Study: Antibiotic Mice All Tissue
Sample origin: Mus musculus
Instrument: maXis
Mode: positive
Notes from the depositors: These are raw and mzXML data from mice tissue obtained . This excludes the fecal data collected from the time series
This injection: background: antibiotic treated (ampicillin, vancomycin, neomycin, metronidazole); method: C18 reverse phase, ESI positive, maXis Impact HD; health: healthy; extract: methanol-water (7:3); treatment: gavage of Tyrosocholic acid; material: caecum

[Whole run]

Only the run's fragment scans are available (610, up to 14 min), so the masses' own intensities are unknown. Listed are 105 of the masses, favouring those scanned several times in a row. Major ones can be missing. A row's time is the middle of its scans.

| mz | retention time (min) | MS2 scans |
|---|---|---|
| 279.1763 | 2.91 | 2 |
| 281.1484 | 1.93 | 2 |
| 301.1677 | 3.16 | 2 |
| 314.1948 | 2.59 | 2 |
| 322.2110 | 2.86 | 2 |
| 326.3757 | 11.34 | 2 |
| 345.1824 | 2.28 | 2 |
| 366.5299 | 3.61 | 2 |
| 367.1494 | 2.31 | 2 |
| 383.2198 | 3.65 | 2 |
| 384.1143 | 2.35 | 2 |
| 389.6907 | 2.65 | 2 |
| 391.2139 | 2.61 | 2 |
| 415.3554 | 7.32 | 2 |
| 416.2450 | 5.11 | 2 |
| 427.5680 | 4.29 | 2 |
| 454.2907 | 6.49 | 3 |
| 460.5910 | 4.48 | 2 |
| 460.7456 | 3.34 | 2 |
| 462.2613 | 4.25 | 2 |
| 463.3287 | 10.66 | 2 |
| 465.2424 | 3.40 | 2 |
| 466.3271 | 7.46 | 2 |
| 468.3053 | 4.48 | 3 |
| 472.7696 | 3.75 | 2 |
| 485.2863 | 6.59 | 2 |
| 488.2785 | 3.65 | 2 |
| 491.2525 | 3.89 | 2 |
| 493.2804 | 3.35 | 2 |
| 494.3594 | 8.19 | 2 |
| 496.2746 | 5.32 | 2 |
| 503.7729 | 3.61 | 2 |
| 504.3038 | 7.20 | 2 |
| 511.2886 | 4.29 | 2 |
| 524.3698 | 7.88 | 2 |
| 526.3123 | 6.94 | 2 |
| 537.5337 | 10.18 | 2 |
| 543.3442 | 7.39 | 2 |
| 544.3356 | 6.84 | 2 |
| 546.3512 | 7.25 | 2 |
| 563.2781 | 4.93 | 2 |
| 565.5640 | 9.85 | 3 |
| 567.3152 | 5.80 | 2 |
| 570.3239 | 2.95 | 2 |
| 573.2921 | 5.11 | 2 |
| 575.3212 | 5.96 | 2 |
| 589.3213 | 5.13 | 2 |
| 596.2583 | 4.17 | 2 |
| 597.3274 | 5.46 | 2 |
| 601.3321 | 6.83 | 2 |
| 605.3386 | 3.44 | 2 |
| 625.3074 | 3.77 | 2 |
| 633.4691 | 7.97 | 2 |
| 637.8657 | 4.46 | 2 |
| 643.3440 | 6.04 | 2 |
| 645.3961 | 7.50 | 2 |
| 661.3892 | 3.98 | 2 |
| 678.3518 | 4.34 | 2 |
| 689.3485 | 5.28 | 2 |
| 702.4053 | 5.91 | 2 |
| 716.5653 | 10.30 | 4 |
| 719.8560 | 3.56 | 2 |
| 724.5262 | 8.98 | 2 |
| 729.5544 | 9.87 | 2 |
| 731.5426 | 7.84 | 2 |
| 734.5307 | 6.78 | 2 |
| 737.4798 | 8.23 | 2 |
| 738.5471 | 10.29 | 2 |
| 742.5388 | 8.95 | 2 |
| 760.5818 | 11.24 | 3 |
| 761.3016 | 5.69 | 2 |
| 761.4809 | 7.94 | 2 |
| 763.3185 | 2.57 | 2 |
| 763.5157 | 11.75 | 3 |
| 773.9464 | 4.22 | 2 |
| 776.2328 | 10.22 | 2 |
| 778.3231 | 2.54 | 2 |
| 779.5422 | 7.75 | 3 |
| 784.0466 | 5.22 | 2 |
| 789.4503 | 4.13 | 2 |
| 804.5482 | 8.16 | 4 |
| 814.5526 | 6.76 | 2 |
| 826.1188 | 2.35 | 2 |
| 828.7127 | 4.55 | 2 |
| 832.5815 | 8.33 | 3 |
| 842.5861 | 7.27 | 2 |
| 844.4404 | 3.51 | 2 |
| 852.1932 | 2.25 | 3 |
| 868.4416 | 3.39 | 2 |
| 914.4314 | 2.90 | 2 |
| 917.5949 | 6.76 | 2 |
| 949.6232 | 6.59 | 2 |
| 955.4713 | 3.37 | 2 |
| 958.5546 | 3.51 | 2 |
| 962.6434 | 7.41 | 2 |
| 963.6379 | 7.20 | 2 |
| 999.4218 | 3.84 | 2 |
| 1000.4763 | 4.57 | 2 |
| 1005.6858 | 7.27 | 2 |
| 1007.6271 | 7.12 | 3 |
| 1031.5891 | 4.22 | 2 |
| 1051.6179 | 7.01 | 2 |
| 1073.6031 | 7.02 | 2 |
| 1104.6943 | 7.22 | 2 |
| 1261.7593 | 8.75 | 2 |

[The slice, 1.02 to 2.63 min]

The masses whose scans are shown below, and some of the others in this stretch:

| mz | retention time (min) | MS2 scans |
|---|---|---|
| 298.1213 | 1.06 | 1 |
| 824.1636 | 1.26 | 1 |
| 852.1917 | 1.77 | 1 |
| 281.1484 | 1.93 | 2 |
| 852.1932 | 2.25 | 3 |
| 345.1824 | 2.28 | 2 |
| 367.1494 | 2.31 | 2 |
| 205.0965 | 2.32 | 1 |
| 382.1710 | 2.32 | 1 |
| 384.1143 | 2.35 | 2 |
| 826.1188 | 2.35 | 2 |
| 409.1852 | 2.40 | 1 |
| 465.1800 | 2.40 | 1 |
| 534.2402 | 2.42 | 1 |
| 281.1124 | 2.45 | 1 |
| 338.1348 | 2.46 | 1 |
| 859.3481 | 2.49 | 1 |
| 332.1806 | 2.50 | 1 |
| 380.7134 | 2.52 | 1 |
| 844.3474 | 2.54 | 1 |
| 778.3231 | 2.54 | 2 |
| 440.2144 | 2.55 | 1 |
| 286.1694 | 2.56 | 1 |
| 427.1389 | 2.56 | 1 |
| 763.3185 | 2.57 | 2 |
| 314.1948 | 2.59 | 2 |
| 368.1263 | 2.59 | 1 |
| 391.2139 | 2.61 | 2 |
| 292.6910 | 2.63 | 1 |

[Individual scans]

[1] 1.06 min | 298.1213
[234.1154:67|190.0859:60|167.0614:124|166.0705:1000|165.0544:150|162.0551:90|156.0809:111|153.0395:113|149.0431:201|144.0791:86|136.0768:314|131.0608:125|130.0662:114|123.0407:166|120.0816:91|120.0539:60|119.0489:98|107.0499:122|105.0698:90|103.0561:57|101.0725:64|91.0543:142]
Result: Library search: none. No confident formula. Small ions: 156.0809 C11H10N+, 105.0698 C8H9+, 91.0543 C7H7+.

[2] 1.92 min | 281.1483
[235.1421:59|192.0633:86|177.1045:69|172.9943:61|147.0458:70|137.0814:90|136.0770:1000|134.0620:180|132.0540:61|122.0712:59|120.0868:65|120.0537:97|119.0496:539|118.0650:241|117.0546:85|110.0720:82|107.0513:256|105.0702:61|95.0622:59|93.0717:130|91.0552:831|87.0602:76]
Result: Ion C14H21N2O4+, likely [M+H]+ of C14H20N2O4; structure open.

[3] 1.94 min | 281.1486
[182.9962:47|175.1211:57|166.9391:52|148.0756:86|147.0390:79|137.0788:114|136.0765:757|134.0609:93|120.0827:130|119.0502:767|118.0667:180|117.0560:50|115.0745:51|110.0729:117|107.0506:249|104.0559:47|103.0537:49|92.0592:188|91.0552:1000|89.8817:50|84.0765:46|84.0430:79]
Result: Ion C14H21N2O4+, likely [M+H]+ of C14H20N2O4; structure open.

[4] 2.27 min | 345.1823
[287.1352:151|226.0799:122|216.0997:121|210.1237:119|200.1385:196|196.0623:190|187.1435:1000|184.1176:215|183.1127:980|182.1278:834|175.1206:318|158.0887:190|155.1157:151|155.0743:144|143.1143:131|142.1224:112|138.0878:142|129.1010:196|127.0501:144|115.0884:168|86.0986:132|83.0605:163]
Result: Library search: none. No confident formula. Small ions: 83.0605 C4H7N2+.

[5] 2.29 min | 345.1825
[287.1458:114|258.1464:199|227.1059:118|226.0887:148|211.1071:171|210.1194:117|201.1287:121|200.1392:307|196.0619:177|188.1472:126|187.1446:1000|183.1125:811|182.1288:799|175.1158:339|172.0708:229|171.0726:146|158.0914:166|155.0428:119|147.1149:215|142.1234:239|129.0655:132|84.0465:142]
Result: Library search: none. No confident formula. Small ions: 129.0655 C5H9N2O2+.

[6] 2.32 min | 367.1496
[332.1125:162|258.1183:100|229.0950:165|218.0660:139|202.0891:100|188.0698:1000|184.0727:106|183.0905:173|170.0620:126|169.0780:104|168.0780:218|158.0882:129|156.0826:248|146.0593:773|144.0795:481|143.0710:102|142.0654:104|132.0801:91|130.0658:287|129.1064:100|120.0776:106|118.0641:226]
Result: Likely 1-beta-D-Glucopyranosyl-L-tryptophan, NC(Cc1cn(C2OC(CO)C(O)C(O)C2O)c2ccccc12)C(=O)O or a close isomer (C17H22N2O7, [M+H]+).
Fragment ions: m/z 118.0641 C8H8N+ | m/z 132.0801 C9H10N+ | m/z 142.0654 C10H8N+ | m/z 144.0795 C10H10N+ | m/z 146.0593 C9H8NO+ | m/z 168.0780 C9H12O3+• | m/z 183.0905 C12H11N2+ | m/z 188.0698 C11H10NO2+ | m/z 218.0660 C8H12NO6+ | m/z 229.0950 C10H15NO5+• | m/z 332.1125 C17H18NO6+ (H2O + NH3 lost)
Possible structures for C17H22N2O7 [M+H]+ (probability): 1-beta-D-Glucopyranosyl-L-tryptophan, NC(Cc1cn(C2OC(CO)C(O)C(O)C2O)c2ccccc12)C(=O)O 0.33 | Tryptophan 2-C-mannoside, NC(Cc1c(C2OC(CO)C(O)C(O)C2O)[nH]c2ccccc12)C(=O)O 0.25 | NC(Cc1c[nH]c2ccccc12)C(=O)OC1C(O)OC(CO)C(O)C1O 0.05 | O=C(O)C(Cc1c[nH]c2ccccc12)NC1OC(CO)C(O)C(O)C1O 0.03 | none of these 0.34

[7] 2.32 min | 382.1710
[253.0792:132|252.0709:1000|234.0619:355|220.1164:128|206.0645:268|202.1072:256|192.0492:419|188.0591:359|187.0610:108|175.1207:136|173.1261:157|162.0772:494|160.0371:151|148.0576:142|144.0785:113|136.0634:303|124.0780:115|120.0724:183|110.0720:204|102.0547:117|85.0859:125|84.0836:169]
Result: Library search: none. No confident formula. Neutral losses: C6H12O6 to 202.1072. Small ions: 102.0547 C4H8NO2+.

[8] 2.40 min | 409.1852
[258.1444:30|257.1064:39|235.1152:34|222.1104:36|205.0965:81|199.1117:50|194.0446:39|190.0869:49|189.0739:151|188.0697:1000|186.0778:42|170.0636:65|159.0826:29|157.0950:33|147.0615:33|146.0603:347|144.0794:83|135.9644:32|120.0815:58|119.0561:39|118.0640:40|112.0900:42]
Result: Ion C22H25N4O4+, likely [M+H]+ of C22H24N4O4; structure open.
Fragment ions: m/z 118.0640 C8H8N+ | m/z 146.0603 C9H8NO+ | m/z 188.0697 C11H10NO2+ | m/z 190.0869 C11H12NO2+ | m/z 199.1117 C14H15O+ | m/z 205.0965 C11H13N2O2+

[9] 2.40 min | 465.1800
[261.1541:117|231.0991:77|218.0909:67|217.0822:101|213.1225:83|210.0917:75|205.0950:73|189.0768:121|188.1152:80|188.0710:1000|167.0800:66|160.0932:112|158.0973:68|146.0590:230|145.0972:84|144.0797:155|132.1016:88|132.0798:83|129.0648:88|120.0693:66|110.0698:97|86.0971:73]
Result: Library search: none. No confident formula. Small ions: 144.0797 C10H10N+, 132.0798 C9H10N+, 129.0648 C5H9N2O2+, 86.0971 C5H12N+.

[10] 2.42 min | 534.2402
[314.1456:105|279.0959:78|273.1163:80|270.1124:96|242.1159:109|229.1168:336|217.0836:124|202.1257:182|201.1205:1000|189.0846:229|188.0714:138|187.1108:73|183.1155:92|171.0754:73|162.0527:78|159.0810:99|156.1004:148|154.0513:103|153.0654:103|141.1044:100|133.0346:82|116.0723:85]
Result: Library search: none. No confident formula. Small ions: 171.0754 C7H11N2O3+.

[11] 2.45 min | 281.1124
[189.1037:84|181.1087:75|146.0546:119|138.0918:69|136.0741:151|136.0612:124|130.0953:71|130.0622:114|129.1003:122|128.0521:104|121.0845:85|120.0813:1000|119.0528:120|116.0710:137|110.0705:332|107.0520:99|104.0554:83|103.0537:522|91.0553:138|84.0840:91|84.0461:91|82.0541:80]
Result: Ion C13H17N2O5+, likely [M+H]+ of C13H16N2O5; structure open. Class: Carboxylic acids and derivatives.
Fragment ions: m/z 103.0537 C8H7+ | m/z 116.0710 C5H10NO2+ | m/z 138.0918 C8H12NO+
Possible structures for C13H16N2O5 [M+H]+ (probability): H-phe-asp-oh, NC(Cc1ccccc1)C(=O)NC(CC(=O)O)C(=O)O 0.40 | Asp-Phe, NC(CC(=O)O)C(=O)NC(Cc1ccccc1)C(=O)O 0.18 | none of these 0.42

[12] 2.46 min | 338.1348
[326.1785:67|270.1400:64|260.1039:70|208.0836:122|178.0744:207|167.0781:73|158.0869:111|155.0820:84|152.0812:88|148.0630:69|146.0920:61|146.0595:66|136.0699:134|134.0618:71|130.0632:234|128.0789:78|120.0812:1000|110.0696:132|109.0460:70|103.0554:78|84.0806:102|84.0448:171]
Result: Best ion formula, uncertain: C18H21NNaO4+.
Fragment ions: m/z 84.0448 C4H6NO+ | m/z 84.0806 C5H10N+ | m/z 130.0632 C7H9NNa+ | m/z 146.0595 C9H8NO+ | m/z 260.1039 C16H15NNaO+ (C2H6O3 lost)

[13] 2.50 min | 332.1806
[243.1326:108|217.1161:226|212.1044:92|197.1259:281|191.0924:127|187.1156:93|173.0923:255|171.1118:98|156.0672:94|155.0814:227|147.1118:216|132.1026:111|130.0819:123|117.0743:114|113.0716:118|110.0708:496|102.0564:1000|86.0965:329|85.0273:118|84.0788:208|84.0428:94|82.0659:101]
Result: Best ion formula, uncertain: C14H26N3O6+.

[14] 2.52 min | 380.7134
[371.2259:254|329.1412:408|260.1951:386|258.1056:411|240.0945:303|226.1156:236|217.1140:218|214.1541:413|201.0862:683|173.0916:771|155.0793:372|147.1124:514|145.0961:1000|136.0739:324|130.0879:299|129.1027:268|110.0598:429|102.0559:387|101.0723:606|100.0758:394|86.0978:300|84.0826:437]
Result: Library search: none. No confident formula. Small ions: 147.1124 C6H15N2O2+, 145.0961 C6H13N2O2+, 129.1027 C6H13N2O+, 100.0758 C5H10NO+.

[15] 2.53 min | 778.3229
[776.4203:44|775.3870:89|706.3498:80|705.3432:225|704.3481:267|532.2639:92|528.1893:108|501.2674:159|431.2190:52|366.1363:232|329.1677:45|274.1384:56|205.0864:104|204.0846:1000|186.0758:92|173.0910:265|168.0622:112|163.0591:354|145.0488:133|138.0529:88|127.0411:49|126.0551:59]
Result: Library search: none. No confident formula. Small ions: 173.0910 C7H13N2O3+, 126.0551 C6H8NO2+.

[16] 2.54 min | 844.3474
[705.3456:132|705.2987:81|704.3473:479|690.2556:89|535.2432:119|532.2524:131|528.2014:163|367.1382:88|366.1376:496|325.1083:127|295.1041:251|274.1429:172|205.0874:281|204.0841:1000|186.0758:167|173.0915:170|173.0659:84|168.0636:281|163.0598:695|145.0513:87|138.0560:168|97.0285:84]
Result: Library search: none. No confident formula. Small ions: 173.0915 C7H13N2O3+, 97.0285 C5H5O2+.

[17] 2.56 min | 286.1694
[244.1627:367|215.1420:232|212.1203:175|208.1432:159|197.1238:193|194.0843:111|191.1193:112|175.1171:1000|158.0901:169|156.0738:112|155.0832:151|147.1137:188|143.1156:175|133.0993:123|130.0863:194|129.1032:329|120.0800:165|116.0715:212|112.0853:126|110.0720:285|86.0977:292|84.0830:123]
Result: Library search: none. No confident formula.

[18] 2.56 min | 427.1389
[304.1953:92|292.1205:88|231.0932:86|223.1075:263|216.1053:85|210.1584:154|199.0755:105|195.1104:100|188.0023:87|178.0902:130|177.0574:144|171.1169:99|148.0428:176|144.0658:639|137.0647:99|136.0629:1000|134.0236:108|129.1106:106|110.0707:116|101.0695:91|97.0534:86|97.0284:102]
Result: Ion C16H23N6O6S+, likely [M+H]+ of C16H22N6O6S; structure open. Class: 5'-deoxyribonucleosides. A better scan would help confirm this.
Fragment ions: m/z 97.0284 C5H5O2+ | m/z 110.0707 C5H8N3+ | m/z 134.0236 C7H4NO2+ | m/z 136.0629 C7H8N2O+• | m/z 144.0658 C6H10NO3+ | m/z 148.0428 C5H10NO2S+ | m/z 177.0574 C7H13O3S+ | m/z 178.0902 C7H16NO2S+ | m/z 216.1053 C10H18NO2S+ | m/z 223.1075 C11H15N2O3+ | m/z 231.0932 C13H15N2S+
Possible structures for C16H22N6O6S [M+H]+ (probability): CC(=O)NC(CCSCC1OC(n2cnc3c(N)ncnc32)C(O)C1O)C(=O)O (in silico) 0.17 | none of these 0.83

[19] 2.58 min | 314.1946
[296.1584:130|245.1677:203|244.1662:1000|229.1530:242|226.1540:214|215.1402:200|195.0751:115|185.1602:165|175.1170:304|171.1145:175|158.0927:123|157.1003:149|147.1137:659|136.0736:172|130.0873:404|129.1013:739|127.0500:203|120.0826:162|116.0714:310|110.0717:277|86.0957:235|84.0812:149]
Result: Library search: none. No confident formula. Small ions: 157.1003 C12H13+, 86.0957 C5H12N+, 84.0812 C5H10N+. Possible markers: 86.0957 (leucine or isoleucine immonium).

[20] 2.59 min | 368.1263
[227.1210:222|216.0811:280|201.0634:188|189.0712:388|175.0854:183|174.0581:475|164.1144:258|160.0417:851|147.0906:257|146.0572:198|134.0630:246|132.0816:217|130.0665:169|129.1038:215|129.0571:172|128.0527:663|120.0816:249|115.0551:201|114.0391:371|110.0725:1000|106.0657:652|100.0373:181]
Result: Ion C16H22N3O5S+, likely [M+H]+ of C16H21N3O5S; structure open.
Fragment ions: m/z 106.0657 C7H8N+ | m/z 128.0527 C6H10NS+ | m/z 134.0630 C5H12NOS+ | m/z 147.0906 C9H11N2+ | m/z 160.0417 C6H10NO2S+ | m/z 174.0581 C7H12NO2S+ | m/z 175.0854 C10H11N2O+ | m/z 201.0634 C8H11NO5+• | m/z 227.1210 C11H19N2OS+
Possible structures (probability): CC1(C)SC(C(NC(=O)C(N)c2ccccc2)C(=O)O)NC1C(=O)O as [M+H]+ 0.21 | CC1(C)SC(C(C=O)NC(=O)C(N)c2ccc(O)cc2)NC1C(=O)O as [M+H]+ 0.12 | CC1(C)SC(C(NC(=O)C(N)c2ccccc2)C2OO2)NC1C(=O)O as [M+H]+ 0.04 | CC1(C)SC2C(NC(=O)C(O)c3ccccc3)C(=O)N2C1C(=O)O as [M+NH4]+ 0.04 | none of these 0.59

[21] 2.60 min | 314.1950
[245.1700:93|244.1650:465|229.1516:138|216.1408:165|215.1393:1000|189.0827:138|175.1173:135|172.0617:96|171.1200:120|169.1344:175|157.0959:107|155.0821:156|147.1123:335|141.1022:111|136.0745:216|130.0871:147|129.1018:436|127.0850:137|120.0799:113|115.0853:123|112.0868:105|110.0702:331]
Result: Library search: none. No confident formula. Small ions: 147.1123 C6H15N2O2+, 141.1022 C7H13N2O+, 110.0702 C5H8N3+. Possible markers: 110.0702 (histidine immonium).

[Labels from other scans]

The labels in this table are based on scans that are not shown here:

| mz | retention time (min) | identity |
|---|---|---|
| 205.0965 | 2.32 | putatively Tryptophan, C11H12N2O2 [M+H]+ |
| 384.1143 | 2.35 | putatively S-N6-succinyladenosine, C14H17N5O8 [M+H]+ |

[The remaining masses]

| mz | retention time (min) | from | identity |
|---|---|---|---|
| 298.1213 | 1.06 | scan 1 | unknown |
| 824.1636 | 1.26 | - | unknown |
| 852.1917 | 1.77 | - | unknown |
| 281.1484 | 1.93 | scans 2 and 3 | probably C14H20N2O4 [M+H]+ |
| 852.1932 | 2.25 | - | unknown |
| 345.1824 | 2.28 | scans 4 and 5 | unknown |
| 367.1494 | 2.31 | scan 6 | likely 1-beta-D-Glucopyranosyl-L-tryptophan or an isomer, C17H22N2O7 [M+H]+ |
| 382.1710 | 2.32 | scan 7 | unknown |
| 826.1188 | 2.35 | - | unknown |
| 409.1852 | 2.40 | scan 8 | probably C22H24N4O4 [M+H]+ |
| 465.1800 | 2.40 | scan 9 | unknown |
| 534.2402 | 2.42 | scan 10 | unknown |
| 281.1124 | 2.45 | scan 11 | probably C13H16N2O5 [M+H]+ |
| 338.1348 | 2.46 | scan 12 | tentatively C18H21NNaO4+ |
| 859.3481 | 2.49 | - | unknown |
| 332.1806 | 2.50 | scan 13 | tentatively C14H26N3O6+ |
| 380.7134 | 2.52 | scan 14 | unknown |
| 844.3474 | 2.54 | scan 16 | unknown |
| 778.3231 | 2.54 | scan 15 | unknown |
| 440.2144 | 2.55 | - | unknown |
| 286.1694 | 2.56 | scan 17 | unknown |
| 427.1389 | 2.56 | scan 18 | probably C16H22N6O6S [M+H]+ |
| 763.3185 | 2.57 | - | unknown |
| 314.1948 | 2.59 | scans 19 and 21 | unknown |
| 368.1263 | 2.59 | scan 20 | probably C16H21N3O5S [M+H]+ |
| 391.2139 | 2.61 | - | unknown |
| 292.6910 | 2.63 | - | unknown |